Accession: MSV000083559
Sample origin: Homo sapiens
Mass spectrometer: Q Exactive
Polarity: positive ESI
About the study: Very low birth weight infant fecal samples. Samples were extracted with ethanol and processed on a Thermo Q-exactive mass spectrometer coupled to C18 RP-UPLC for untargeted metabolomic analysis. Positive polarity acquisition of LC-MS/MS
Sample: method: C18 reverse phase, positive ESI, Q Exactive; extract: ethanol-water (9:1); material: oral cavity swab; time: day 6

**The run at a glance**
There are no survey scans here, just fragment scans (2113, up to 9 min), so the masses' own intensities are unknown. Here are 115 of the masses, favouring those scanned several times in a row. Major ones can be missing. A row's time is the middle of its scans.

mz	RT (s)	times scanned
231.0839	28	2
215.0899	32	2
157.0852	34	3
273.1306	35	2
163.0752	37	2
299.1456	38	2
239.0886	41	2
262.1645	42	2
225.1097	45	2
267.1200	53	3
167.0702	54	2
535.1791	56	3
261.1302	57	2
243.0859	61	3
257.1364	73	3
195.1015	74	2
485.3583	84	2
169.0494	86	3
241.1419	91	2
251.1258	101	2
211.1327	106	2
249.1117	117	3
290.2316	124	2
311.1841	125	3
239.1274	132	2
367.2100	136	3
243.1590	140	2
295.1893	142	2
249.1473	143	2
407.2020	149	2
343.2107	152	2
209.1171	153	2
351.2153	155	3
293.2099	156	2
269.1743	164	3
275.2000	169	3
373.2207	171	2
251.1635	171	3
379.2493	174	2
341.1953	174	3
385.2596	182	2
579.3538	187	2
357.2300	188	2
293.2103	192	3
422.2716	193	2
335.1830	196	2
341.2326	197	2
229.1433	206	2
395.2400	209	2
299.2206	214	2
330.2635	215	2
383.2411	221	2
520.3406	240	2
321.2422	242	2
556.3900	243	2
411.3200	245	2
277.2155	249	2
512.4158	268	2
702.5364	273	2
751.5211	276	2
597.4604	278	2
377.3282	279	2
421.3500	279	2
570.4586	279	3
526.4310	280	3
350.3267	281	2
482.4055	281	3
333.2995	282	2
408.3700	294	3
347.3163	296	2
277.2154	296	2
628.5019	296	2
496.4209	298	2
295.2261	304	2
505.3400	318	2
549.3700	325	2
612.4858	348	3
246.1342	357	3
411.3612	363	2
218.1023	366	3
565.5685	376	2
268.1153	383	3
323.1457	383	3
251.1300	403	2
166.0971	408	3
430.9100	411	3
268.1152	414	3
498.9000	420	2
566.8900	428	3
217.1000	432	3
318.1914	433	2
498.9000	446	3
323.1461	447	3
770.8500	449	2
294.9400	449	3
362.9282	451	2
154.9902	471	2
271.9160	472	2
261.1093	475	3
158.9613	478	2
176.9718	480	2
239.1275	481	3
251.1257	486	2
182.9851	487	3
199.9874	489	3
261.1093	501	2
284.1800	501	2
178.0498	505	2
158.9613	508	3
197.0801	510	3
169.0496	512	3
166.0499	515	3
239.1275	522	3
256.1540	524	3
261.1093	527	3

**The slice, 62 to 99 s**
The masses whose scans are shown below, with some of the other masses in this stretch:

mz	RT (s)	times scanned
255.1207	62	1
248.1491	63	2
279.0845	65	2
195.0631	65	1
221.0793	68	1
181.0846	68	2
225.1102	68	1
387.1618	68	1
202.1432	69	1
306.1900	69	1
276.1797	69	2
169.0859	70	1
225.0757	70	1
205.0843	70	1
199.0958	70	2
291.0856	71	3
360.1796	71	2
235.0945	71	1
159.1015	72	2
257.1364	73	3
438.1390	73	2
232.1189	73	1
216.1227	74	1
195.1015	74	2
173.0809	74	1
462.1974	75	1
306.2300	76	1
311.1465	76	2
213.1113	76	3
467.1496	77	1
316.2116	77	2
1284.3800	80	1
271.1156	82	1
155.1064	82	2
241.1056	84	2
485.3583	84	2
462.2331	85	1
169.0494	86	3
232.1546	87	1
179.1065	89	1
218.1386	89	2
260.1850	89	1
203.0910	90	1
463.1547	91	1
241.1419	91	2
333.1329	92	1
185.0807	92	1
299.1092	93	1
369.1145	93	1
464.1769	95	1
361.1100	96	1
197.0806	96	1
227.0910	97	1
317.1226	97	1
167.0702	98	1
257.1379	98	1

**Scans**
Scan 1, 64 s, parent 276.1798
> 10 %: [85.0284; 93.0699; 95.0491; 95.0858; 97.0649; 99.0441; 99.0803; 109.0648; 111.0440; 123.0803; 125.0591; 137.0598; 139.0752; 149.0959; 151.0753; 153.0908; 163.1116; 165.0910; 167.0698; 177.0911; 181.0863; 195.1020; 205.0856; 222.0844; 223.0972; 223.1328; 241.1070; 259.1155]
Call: Composition C13H26NO5+; not identified further. This ion alone may not settle the call. Confidence 0.96.
Fragment ions: 85.0284: C4H5O2+; 93.0699: C7H9+; 95.0491: C6H7O+; 95.0858: C7H11+; 97.0649: C6H9O+; 99.0441: C5H7O2+; 99.0803: C6H11O+; 109.0648: C7H9O+; 111.0440: C6H7O2+; 125.0591: C7H9O2+; 137.0598: C8H9O2+; 139.0752: C8H11O2+; 151.0753: C9H11O2+; 163.1116: C11H15O+; 165.0910: C10H13O2+; 177.0911: C11H13O2+; 181.0863: C10H13O3+; 195.1020: C11H15O3+; 223.1328: C13H19O3+ (loss of 2 H2O + NH3)

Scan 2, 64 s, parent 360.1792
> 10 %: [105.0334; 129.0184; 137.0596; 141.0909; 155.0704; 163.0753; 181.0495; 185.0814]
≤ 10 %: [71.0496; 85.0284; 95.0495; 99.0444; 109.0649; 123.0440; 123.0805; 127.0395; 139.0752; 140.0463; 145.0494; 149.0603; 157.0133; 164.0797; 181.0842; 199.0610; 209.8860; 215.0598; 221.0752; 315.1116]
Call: C20H26NO5+; most likely C20H22O5 as [M+NH4]+. No structure assigned. Confidence 0.88.
Fragment ions: 85.0284: C4H5O2+; 95.0495: C6H7O+; 105.0334: C7H5O+; 123.0440: C7H7O2+; 127.0395: C6H7O3+; 129.0184: C5H5O4+; 137.0596: C8H9O2+; 141.0909: C8H13O2+; 145.0494: C6H9O4+; 155.0704: C8H11O3+; 163.0753: C10H11O2+; 181.0495: C9H9O4+; 185.0814: C9H13O4+; 199.0610: C9H11O5+

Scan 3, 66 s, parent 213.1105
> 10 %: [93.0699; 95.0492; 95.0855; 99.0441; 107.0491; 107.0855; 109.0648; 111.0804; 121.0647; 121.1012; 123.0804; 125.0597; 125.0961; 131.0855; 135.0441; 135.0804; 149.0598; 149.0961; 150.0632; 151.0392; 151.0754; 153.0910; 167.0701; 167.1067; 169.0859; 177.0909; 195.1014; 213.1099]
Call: Ranked ion formulas (unconfirmed): C11H17O4+, score 0.88. Under C11H17O4+: fragments: 195.1014 C11H15O3+, 177.0909 C11H13O2+, 169.0859 C9H13O3+, 167.1067 C10H15O2+, 167.0701 C9H11O3+, 153.0910 C9H13O2+, 151.0754 C9H11O2+, 151.0392 C8H7O3+, 149.0598 C9H9O2+, 135.0441 C8H7O2+, 131.0855 C10H11+, 125.0597 C7H9O2+, 121.0647 C8H9O+, 111.0804 C7H11O+, 109.0648 C7H9O+, 107.0855 C8H11+, 107.0491 C7H7O+, 99.0441 C5H7O2+, 95.0855 C7H11+, 95.0492 C6H7O+, 93.0699 C7H9+. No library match.

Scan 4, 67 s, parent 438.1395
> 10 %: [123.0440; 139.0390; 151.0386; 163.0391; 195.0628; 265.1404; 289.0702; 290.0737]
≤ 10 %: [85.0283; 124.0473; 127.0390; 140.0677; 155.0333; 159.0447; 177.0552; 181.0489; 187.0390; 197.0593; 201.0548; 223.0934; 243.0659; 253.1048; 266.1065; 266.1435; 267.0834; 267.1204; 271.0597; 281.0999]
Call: C20H24NO10+; most likely C20H20O10 as [M+NH4]+. No structure assigned. Confidence 0.94.
Fragment ions: 123.0440: C7H7O2+; 127.0390: C6H7O3+; 139.0390: C7H7O3+; 151.0386: C8H7O3+; 155.0333: C7H7O4+; 159.0447: C10H7O2+; 163.0391: C9H7O3+; 187.0390: C11H7O3+; 289.0702: C15H13O6+

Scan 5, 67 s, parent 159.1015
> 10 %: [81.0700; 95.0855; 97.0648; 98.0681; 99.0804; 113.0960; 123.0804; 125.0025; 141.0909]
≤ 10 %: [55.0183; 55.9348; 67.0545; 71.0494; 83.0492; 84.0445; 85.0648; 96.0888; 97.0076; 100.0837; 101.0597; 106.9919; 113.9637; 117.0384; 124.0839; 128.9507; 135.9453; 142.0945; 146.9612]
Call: C8H15O3+; most likely C8H14O3 as [M+H]+. No structure assigned. Confidence 0.92.
Fragment ions: 55.0183: C3H3O+; 67.0545: C5H7+ (loss of C3H8O3); 71.0494: C4H7O+ (loss of C4H8O2); 81.0700: C6H9+ (loss of C2H6O3); 83.0492: C5H7O+ (loss of C3H8O2); 85.0648: C5H9O+ (loss of C3H6O2); 95.0855: C7H11+ (loss of CH2O2 + H2O); 97.0648: C6H9O+ (loss of C2H6O2); 99.0804: C6H11O+ (loss of C2H4O2); 101.0597: C5H9O2+ (loss of C3H6O); 113.0960: C7H13O+ (loss of CH2O2); 141.0909: C8H13O2+ (loss of H2O)

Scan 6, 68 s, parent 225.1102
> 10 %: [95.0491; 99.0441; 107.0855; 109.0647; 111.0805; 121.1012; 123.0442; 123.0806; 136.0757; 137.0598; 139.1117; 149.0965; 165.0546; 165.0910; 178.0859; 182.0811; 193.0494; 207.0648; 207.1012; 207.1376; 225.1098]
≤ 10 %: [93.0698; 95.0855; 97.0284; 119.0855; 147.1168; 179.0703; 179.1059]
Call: Tentative composition C10H18NaO4+. This scan alone may not settle the call. Confidence 0.82.
Fragment ions: 93.0698: C7H9+; 95.0491: C6H7O+; 95.0855: C7H11+; 97.0284: C5H5O2+; 99.0441: C5H7O2+; 107.0855: C8H11+; 109.0647: C7H9O+; 111.0805: C7H11O+; 119.0855: C9H11+; 123.0442: C7H7O2+; 137.0598: C8H9O2+; 139.1117: C9H15O+ (loss of CH3NaO3); 165.0910: C10H13O2+; 225.1098: C10H18NaO4+ precursor

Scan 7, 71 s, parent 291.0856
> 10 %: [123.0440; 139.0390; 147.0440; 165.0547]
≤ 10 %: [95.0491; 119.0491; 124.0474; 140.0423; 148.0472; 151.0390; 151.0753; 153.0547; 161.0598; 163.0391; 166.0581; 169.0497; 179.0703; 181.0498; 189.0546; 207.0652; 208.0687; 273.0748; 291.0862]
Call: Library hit: epicatechin; C15H14O6; [M+H]+; Oc1cc(O)c2c(c1)OC(c1ccc(O)c(O)c1)C(O)C2. The isomer 3`,4,4`,5,7-Pentahydroxyflavan (Oc1cc(O)c2c(c1)OC(c1ccc(O)c(O)c1)CC2O) fits about as well.
Fragment ions: 95.0491: C6H7O+; 119.0491: C8H7O+; 123.0440: C7H7O2+; 139.0390: C7H7O3+; 147.0440: C9H7O2+; 151.0390: C8H7O3+; 161.0598: C10H9O2+; 163.0391: C9H7O3+; 165.0547: C9H9O3+; 169.0497: C8H9O4+; 179.0703: C10H11O3+; 181.0498: C9H9O4+; 189.0546: C11H9O3+; 207.0652: C11H11O4+ (loss of C4H4O2); 291.0862: C15H15O6+ precursor

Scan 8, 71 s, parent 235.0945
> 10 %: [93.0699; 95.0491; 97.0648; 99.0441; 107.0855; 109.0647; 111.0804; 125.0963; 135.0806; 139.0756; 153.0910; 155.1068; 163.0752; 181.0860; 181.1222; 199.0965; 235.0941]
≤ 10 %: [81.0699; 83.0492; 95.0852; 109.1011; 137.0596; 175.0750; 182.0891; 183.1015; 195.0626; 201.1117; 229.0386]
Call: Composition C11H16NaO4+; not identified further. This ion alone may not settle the call. Confidence 0.92.
Fragment ions: 81.0699: C6H9+; 83.0492: C5H7O+; 93.0699: C7H9+; 95.0491: C6H7O+; 95.0852: C7H11+; 97.0648: C6H9O+; 99.0441: C5H7O2+; 107.0855: C8H11+; 109.0647: C7H9O+; 109.1011: C8H13+; 111.0804: C7H11O+; 137.0596: C8H9O2+ (loss of C3H7NaO2); 139.0756: C8H11O2+ (loss of C3H5NaO2); 153.0910: C9H13O2+ (loss of C2H3NaO2); 155.1068: C9H15O2+ (loss of C2HNaO2); 163.0752: C10H11O2+; 175.0750: C11H11O2+; 181.0860: C10H13O3+ (loss of CH3NaO); 183.1015: C10H15O3+ (loss of CHNaO); 195.0626: C8H12NaO4+ (loss of C3H4); 199.0965: C10H15O4+ (loss of CHNa); 235.0941: C11H16NaO4+ precursor

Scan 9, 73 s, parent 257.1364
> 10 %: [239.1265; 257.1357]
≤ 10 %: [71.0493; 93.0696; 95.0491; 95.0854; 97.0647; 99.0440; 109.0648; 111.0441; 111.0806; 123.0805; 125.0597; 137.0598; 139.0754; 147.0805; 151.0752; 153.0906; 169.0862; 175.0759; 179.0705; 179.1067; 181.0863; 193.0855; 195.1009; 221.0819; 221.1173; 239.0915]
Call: Tentative composition C11H22NaO5+. Confidence 0.64.
Fragment ions: 71.0493: C4H7O+; 93.0696: C7H9+; 95.0491: C6H7O+; 95.0854: C7H11+; 97.0647: C6H9O+; 99.0440: C5H7O2+; 109.0648: C7H9O+; 111.0441: C6H7O2+; 111.0806: C7H11O+; 125.0597: C7H9O2+; 137.0598: C8H9O2+; 139.0754: C8H11O2+; 147.0805: C10H11O+; 151.0752: C9H11O2+; 153.0906: C9H13O2+; 169.0862: C9H13O3+; 179.1067: C11H15O2+; 239.1265: C11H20NaO4+ (loss of H2O); 257.1357: C11H22NaO5+ precursor

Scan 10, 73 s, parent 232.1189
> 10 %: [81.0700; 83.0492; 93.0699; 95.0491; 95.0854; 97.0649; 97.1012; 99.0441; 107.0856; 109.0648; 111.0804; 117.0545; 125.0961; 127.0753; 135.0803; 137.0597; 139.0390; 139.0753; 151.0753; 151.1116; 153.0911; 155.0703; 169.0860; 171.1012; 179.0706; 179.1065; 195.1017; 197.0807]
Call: C10H18NO5+; most likely C10H14O5 as [M+NH4]+. No structure assigned. This scan alone may not settle the call. Confidence 0.90.
Fragment ions: 81.0700: C6H9+; 83.0492: C5H7O+; 93.0699: C7H9+; 95.0491: C6H7O+; 95.0854: C7H11+; 97.0649: C6H9O+; 97.1012: C7H13+; 99.0441: C5H7O2+; 107.0856: C8H11+; 109.0648: C7H9O+; 111.0804: C7H11O+; 117.0545: C5H9O3+; 127.0753: C7H11O2+; 137.0597: C8H9O2+; 139.0390: C7H7O3+; 139.0753: C8H11O2+ (loss of C2H7NO3); 151.0753: C9H11O2+; 153.0911: C9H13O2+ (loss of CH5NO3); 155.0703: C8H11O3+ (loss of C2H7NO2); 169.0860: C9H13O3+ (loss of CH5NO2); 171.1012: C9H15O3+ (loss of CH3NO2); 179.0706: C10H11O3+ (loss of 2 H2O + NH3); 197.0807: C10H13O4+ (loss of H2O + NH3)

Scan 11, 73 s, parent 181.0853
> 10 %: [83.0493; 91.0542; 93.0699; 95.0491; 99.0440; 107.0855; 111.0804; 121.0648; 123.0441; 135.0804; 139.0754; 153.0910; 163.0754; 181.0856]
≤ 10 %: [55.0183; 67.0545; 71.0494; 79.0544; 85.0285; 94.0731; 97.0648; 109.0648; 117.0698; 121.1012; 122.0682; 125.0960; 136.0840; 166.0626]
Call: Comes out with scan 5, and the two masses fit one molecule, C8H14O3, as [M+H]+ there and [M+Na]+ here. Without that clue: Composition C10H13O3+; not identified further. Confidence 1.00.
Fragment ions: 55.0183: C3H3O+; 67.0545: C5H7+; 71.0494: C4H7O+; 79.0544: C6H7+; 83.0493: C5H7O+ (loss of C5H6O2); 85.0285: C4H5O2+ (loss of C6H8O); 91.0542: C7H7+ (loss of C3H6O3); 93.0699: C7H9+ (loss of C3H4O3); 95.0491: C6H7O+ (loss of C4H6O2); 97.0648: C6H9O+ (loss of C4H4O2); 99.0440: C5H7O2+ (loss of C5H6O); 107.0855: C8H11+ (loss of C2H2O3); 109.0648: C7H9O+ (loss of C3H4O2); 111.0804: C7H11O+ (loss of C3H2O2); 117.0698: C9H9+ (loss of CH2O2 + H2O); 121.0648: C8H9O+ (loss of C2H4O2); 123.0441: C7H7O2+ (loss of C3H6O); 139.0754: C8H11O2+ (loss of C2H2O); 153.0910: C9H13O2+ (loss of CO); 163.0754: C10H11O2+ (loss of H2O); 181.0856: C10H13O3+ precursor

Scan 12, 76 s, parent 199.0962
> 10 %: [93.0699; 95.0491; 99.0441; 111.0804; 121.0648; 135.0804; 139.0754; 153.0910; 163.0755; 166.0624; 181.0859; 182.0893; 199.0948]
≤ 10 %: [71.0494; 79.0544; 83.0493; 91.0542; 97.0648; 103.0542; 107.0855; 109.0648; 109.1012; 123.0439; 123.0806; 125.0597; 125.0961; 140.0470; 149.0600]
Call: Composition C10H15O4+; not identified further. Confidence 1.00.
Fragment ions: 71.0494: C4H7O+; 91.0542: C7H7+; 93.0699: C7H9+; 95.0491: C6H7O+; 97.0648: C6H9O+; 99.0441: C5H7O2+; 107.0855: C8H11+ (loss of C2H4O4); 109.0648: C7H9O+ (loss of C3H6O3); 111.0804: C7H11O+ (loss of C3H4O3); 121.0648: C8H9O+ (loss of C2H6O3); 139.0754: C8H11O2+ (loss of C2H4O2); 149.0600: C9H9O2+; 153.0910: C9H13O2+ (loss of CH2O2); 163.0755: C10H11O2+ (loss of 2 H2O); 166.0624: C9H10O3+•; 181.0859: C10H13O3+ (loss of H2O); 199.0948: C10H15O4+ precursor

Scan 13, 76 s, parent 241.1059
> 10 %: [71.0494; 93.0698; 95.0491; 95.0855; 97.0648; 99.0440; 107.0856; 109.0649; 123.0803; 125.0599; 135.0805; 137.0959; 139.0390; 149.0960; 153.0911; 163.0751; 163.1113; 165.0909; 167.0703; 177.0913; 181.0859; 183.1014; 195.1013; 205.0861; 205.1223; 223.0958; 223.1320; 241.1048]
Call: Mass differences fit H2O to 223.0958, C2H4O2 to 181.0859, C5H8O4 to 109.0649, C6H10O4 to 95.0491. Ranked ion formulas (unconfirmed): C12H17O5+, score 0.90. The first would be C12H16O5 as [M+H]+. Under C12H17O5+: fragments: 223.0958 C12H15O4+, 205.0861 C12H13O3+, 195.1013 C11H15O3+, 183.1014 C10H15O3+, 181.0859 C10H13O3+, 177.0913 C11H13O2+, 167.0703 C9H11O3+, 165.0909 C10H13O2+, 163.1113 C11H15O+, 163.0751 C10H11O2+, 153.0911 C9H13O2+, 139.0390 C7H7O3+, 137.0959 C9H13O+, 125.0599 C7H9O2+, 109.0649 C7H9O+, 107.0856 C8H11+, 99.0440 C5H7O2+, 97.0648 C6H9O+, 95.0855 C7H11+, 95.0491 C6H7O+, 93.0698 C7H9+, 71.0494 C4H7O+. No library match.

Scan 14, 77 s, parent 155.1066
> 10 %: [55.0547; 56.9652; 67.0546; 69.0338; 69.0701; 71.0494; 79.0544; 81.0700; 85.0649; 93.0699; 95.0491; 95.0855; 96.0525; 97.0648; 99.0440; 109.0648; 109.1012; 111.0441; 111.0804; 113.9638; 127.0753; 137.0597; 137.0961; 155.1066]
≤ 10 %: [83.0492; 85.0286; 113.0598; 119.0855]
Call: Composition C9H15O2+; not identified further. Confidence 1.00.
Fragment ions: 55.0547: C4H7+; 67.0546: C5H7+ (loss of C4H8O2); 69.0338: C4H5O+ (loss of C5H10O); 69.0701: C5H9+ (loss of C4H6O2); 71.0494: C4H7O+ (loss of C5H8O); 79.0544: C6H7+ (loss of C3H8O2); 81.0700: C6H9+ (loss of C3H6O2); 83.0492: C5H7O+ (loss of C4H8O); 85.0286: C4H5O2+ (loss of C5H10); 85.0649: C5H9O+ (loss of C4H6O); 93.0699: C7H9+ (loss of C2H6O2); 95.0491: C6H7O+ (loss of C3H8O); 95.0855: C7H11+ (loss of C2H4O2); 97.0648: C6H9O+ (loss of C3H6O); 99.0440: C5H7O2+ (loss of C4H8); 109.0648: C7H9O+ (loss of C2H6O); 109.1012: C8H13+ (loss of CH2O2); 111.0441: C6H7O2+ (loss of C3H8); 111.0804: C7H11O+ (loss of C2H4O); 113.0598: C6H9O2+ (loss of C3H6); 119.0855: C9H11+ (loss of 2 H2O); 127.0753: C7H11O2+ (loss of C2H4); 137.0961: C9H13O+ (loss of H2O); 155.1066: C9H15O2+ precursor

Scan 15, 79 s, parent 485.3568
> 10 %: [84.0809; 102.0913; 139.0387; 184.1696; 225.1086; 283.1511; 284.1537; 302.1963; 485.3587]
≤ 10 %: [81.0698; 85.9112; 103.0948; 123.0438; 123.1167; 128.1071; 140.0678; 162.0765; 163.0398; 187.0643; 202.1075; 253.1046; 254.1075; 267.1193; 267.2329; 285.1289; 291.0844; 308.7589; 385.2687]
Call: [M+H]+ of C26H48N2O6; a weak lead is CC1(C)CC(OC(=O)CCC(=O)OC2CC(C)(C)N(CCO)C(C)(C)C2)CC(C)(C)N1CCO or something close to it. Confidence 0.52.
Fragment ions: 84.0809: C5H10N+; 102.0913: C5H12NO+; 139.0387: C7H7O3+; 184.1696: C11H22NO+; 225.1086: C7H17N2O6+; 302.1963: C15H28NO5+; 385.2687: C20H37N2O5+; 485.3587: C26H49N2O6+ precursor
Ranked candidates for C26H48N2O6 [M+H]+: CC1(C)CC(OC(=O)CCC(=O)OC2CC(C)(C)N(CCO)C(C)(C)C2)CC(C)(C)N1CCO, p=39%; CCON1C(C)(C)CC(OC(=O)CCC(=O)OC2CC(C)(C)N(OCC)C(C)(C)C2)CC1(C)C, p=6%; not listed, p=55%

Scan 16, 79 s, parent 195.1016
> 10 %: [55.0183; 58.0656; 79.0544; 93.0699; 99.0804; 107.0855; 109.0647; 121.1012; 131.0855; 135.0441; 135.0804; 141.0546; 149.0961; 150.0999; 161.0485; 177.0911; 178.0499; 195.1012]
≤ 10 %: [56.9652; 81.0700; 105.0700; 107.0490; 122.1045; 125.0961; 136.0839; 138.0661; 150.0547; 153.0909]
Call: Composition C11H15O3+; not identified further. Confidence 0.92.
Fragment ions: 55.0183: C3H3O+; 79.0544: C6H7+; 81.0700: C6H9+; 93.0699: C7H9+; 99.0804: C6H11O+ (loss of C5H4O2); 105.0700: C8H9+ (loss of C3H6O3); 107.0490: C7H7O+ (loss of C4H8O2); 107.0855: C8H11+ (loss of C3H4O3); 109.0647: C7H9O+ (loss of C4H6O2); 131.0855: C10H11+ (loss of CH2O2 + H2O); 135.0441: C8H7O2+ (loss of C3H8O); 141.0546: C7H9O3+ (loss of C4H6); 153.0909: C9H13O2+ (loss of C2H2O); 177.0911: C11H13O2+ (loss of H2O); 195.1012: C11H15O3+ precursor

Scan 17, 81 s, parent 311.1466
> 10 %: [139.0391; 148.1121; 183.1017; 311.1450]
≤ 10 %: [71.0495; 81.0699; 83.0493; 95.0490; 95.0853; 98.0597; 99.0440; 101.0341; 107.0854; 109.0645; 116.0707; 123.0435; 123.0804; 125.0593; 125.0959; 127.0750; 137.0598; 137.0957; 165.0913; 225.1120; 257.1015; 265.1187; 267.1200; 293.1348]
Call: Tentative composition C14H24NaO6+. This scan alone may not settle the call. Confidence 0.77.
Fragment ions: 71.0495: C4H7O+; 81.0699: C6H9+; 83.0493: C5H7O+; 95.0490: C6H7O+; 95.0853: C7H11+; 99.0440: C5H7O2+; 107.0854: C8H11+; 109.0645: C7H9O+; 123.0435: C7H7O2+; 125.0593: C7H9O2+; 127.0750: C7H11O2+; 137.0598: C8H9O2+; 137.0957: C9H13O+; 139.0391: C7H7O3+; 165.0913: C10H13O2+; 183.1017: C10H15O3+; 225.1120: C12H17O4+; 267.1200: C12H20NaO5+ (loss of C2H4O); 293.1348: C14H22NaO5+ (loss of H2O); 311.1450: C14H24NaO6+ precursor

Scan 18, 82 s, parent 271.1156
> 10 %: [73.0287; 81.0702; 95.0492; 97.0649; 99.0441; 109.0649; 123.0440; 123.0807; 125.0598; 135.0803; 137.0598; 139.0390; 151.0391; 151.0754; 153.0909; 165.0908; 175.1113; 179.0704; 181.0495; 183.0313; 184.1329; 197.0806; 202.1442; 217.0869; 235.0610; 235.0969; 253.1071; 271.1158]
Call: Tentative composition C11H20NaO6+. This ion alone may not settle the call. Confidence 0.84.
Fragment ions: 73.0287: C3H5O2+; 81.0702: C6H9+; 95.0492: C6H7O+; 97.0649: C6H9O+; 99.0441: C5H7O2+; 109.0649: C7H9O+; 123.0440: C7H7O2+; 125.0598: C7H9O2+; 137.0598: C8H9O2+; 139.0390: C7H7O3+; 151.0391: C8H7O3+; 151.0754: C9H11O2+; 153.0909: C9H13O2+; 165.0908: C10H13O2+; 179.0704: C10H11O3+; 197.0806: C10H13O4+; 271.1158: C11H20NaO6+ precursor

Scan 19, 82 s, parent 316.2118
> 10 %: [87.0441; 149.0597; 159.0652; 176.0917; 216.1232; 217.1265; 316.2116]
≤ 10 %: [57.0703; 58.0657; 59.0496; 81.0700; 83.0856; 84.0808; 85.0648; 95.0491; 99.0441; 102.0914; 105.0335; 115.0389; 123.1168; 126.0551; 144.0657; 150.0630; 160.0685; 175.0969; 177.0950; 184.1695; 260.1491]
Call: [M+H]+ of C16H29NO5; a weak lead is COC(=O)CCC(=O)OCCN1C(C)(C)CC(O)CC1(C)C or something close to it. Confidence 0.52.
Fragment ions: 84.0808: C5H10N+; 85.0648: C5H9O+; 87.0441: C4H7O2+; 99.0441: C5H7O2+; 102.0914: C5H12NO+; 105.0335: C7H5O+; 115.0389: C5H7O3+; 123.1168: C9H15+; 149.0597: C9H9O2+; 159.0652: C7H11O4+; 176.0917: C7H14NO4+; 216.1232: C10H18NO4+; 316.2116: C16H30NO5+ precursor
Ranked candidates for C16H29NO5 [M+H]+: COC(=O)CCC(=O)OCCN1C(C)(C)CC(O)CC1(C)C, p=41%; C=C(CC(=O)OC)OOCCN1C(C)(C)CC(O)CC1(C)C, p=7%; COC(=O)CCC(=O)OCCN1C(C)(C)CCC(O)C1(C)C, p=5%; not listed, p=47%

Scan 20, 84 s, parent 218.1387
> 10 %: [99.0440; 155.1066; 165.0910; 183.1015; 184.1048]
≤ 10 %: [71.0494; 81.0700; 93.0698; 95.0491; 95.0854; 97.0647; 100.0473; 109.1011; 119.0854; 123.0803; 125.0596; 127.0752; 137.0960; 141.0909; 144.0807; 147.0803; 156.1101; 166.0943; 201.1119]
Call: C10H20NO4+; most likely C10H16O4 as [M+NH4]+. No structure assigned. Confidence 0.99.
Fragment ions: 99.0440: C5H7O2+; 125.0596: C7H9O2+; 127.0752: C7H11O2+ (loss of C3H9NO2); 137.0960: C9H13O+; 141.0909: C8H13O2+ (loss of C2H7NO2); 155.1066: C9H15O2+ (loss of CH5NO2); 165.0910: C10H13O2+ (loss of 2 H2O + NH3); 183.1015: C10H15O3+ (loss of H2O + NH3)
Ranked candidates for C10H16O4 [M+NH4]+: 6,9-dioxo-decanoic acid, CC(=O)CCC(=O)CCCCC(=O)O, p=18%; not listed, p=82%

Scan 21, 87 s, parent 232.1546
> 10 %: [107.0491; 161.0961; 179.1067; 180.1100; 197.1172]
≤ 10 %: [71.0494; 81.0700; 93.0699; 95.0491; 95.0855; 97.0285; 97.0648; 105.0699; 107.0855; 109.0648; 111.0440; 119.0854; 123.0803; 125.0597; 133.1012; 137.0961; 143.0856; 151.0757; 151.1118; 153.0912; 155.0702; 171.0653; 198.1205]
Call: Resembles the [M+NH4]+ spectrum of a known compound (CC(C)(O)C1CC=C(CCO)C(O)C1, m/z 218.1751); the precursor differs by +O -H2. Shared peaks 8, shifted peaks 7. Ion C11H22NO4+, neutral C11H18O4. The link is tentative.
Fragment ions: 81.0700: C6H9+; 93.0699: C7H9+; 95.0491: C6H7O+; 95.0855: C7H11+; 97.0285: C5H5O2+; 97.0648: C6H9O+; 105.0699: C8H9+; 107.0491: C7H7O+; 107.0855: C8H11+; 109.0648: C7H9O+; 111.0440: C6H7O2+; 119.0854: C9H11+; 137.0961: C9H13O+; 161.0961: C11H13O+; 179.1067: C11H15O2+ (loss of 2 H2O + NH3); 197.1172: C11H17O3+ (loss of H2O + NH3)

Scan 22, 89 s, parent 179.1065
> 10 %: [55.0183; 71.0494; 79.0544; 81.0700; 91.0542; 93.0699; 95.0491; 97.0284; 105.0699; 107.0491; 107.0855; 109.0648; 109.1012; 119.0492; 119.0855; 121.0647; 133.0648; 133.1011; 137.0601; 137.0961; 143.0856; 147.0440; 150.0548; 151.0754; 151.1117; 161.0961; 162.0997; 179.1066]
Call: Elutes with scan 21, and together they fit one molecule, C11H18O4, as [M+NH4]+ there and [M+H-2H2O]+ here. So this ion is probably C11H15O2+.
Fragment ions: 55.0183: C3H3O+; 71.0494: C4H7O+; 79.0544: C6H7+; 81.0700: C6H9+ (loss of C5H6O2); 91.0542: C7H7+ (loss of C4H8O2); 93.0699: C7H9+ (loss of C4H6O2); 95.0491: C6H7O+ (loss of C5H8O); 97.0284: C5H5O2+ (loss of C6H10); 105.0699: C8H9+ (loss of C3H6O2); 107.0491: C7H7O+ (loss of C4H8O); 107.0855: C8H11+ (loss of C3H4O2); 109.0648: C7H9O+ (loss of C4H6O); 109.1012: C8H13+ (loss of C3H2O2); 119.0492: C8H7O+ (loss of C3H8O); 119.0855: C9H11+ (loss of C2H4O2); 121.0647: C8H9O+ (loss of C3H6O); 133.0648: C9H9O+ (loss of C2H6O); 137.0601: C8H9O2+ (loss of C3H6); 137.0961: C9H13O+ (loss of C2H2O); 143.0856: C11H11+ (loss of 2 H2O); 151.0754: C9H11O2+ (loss of C2H4); 151.1117: C10H15O+ (loss of CO); 161.0961: C11H13O+ (loss of H2O); 179.1066: C11H15O2+ precursor

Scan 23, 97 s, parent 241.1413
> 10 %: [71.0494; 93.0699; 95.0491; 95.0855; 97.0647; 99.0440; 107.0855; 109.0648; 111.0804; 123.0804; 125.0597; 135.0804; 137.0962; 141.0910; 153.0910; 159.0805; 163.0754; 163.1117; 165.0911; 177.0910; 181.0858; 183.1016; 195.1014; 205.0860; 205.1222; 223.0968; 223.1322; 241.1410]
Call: Mass differences fit H2O to 223.1322. Ranked ion formulas (unconfirmed): C13H21O4+, score 0.71. The first would be C13H20O4 as [M+H]+. Under C13H21O4+: peaks explained: 223.1322 C13H19O3+, 205.1222 C13H17O2+, 195.1014 C11H15O3+, 183.1016 C10H15O3+, 181.0858 C10H13O3+, 177.0910 C11H13O2+, 165.0911 C10H13O2+, 163.1117 C11H15O+, 163.0754 C10H11O2+, 159.0805 C11H11O+, 153.0910 C9H13O2+, 141.0910 C8H13O2+, 137.0962 C9H13O+, 125.0597 C7H9O2+, 111.0804 C7H11O+, 109.0648 C7H9O+, 107.0855 C8H11+, 99.0440 C5H7O2+, 97.0647 C6H9O+, 95.0855 C7H11+, 95.0491 C6H7O+, 93.0699 C7H9+, 71.0494 C4H7O+. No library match.

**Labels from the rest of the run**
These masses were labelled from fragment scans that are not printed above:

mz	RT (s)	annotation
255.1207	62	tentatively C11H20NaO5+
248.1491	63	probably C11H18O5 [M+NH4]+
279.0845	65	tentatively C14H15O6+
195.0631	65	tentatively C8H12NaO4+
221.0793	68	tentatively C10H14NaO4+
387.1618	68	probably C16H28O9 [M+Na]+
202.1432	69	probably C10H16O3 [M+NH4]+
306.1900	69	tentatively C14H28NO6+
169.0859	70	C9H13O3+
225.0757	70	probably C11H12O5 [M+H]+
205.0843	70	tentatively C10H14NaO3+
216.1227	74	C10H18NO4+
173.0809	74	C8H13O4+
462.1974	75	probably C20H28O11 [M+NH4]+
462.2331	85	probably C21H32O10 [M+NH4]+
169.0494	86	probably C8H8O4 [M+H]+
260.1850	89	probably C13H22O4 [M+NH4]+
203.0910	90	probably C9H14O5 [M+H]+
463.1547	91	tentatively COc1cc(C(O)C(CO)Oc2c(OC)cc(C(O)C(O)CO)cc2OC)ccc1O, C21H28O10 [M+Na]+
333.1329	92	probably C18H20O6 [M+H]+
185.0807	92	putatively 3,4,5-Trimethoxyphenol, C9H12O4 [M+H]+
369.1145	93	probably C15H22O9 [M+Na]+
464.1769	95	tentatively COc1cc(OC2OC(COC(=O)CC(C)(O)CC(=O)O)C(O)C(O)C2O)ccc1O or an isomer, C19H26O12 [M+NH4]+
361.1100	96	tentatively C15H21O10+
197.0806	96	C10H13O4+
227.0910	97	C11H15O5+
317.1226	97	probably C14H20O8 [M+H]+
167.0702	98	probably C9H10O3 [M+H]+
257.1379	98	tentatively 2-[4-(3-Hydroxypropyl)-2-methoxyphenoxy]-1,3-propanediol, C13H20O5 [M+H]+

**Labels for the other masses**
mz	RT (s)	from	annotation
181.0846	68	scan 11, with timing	C10H13O3+, though it may just be [M+Na]+ of the molecule that gives 159.1015 (C8H14O3)
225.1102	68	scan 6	tentatively C10H18NaO4+
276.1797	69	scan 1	probably C13H26NO5+
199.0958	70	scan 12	C10H15O4+
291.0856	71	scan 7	putatively epicatechin or an isomer, C15H14O6 [M+H]+
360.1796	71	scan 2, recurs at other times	probably C20H22O5 [M+NH4]+ (perhaps background, or a peak's tail)
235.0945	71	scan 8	probably C11H16NaO4+
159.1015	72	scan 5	probably C8H14O3 [M+H]+
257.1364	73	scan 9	tentatively C11H22NaO5+
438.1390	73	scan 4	probably C20H20O10 [M+NH4]+
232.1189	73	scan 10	probably C10H14O5 [M+NH4]+
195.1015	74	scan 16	C11H15O3+
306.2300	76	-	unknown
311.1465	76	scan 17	tentatively C14H24NaO6+
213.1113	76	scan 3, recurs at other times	unknown (perhaps background, or a peak's tail)
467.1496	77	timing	probably [M+Na]+ of the molecule that gives 462.1974 (C20H28O11)
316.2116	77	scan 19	tentatively COC(=O)CCC(=O)OCCN1C(C)(C)CC(O)CC1(C)C or an isomer, C16H29NO5 [M+H]+, usually a lab contaminant
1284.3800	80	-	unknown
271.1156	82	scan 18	tentatively C11H20NaO6+
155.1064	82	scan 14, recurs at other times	C9H15O2+ (perhaps background, or a peak's tail)
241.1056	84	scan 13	unknown
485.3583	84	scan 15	tentatively CC1(C)CC(OC(=O)CCC(=O)OC2CC(C)(C)N(CCO)C(C)(C)C2)CC(C)(C)N1CCO or an isomer, C26H48N2O6 [M+H]+, usually a lab contaminant
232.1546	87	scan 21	probably C11H18O4 [M+NH4]+
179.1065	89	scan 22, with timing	probably [M+H-2H2O]+ of the molecule that gives 232.1546 (C11H18O4)
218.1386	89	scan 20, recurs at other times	probably C10H16O4 [M+NH4]+ (perhaps background, or a peak's tail)
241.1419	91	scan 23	unknown
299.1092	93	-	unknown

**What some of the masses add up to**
- At 75 s, 2 masses probably come from one molecule, C20H28O11: 462.1974 [M+NH4]+ and 467.1496 [M+Na]+.
- At 87 s, 2 masses probably come from one molecule, C11H18O4: 232.1546 [M+NH4]+ and 179.1065 [M+H-2H2O]+.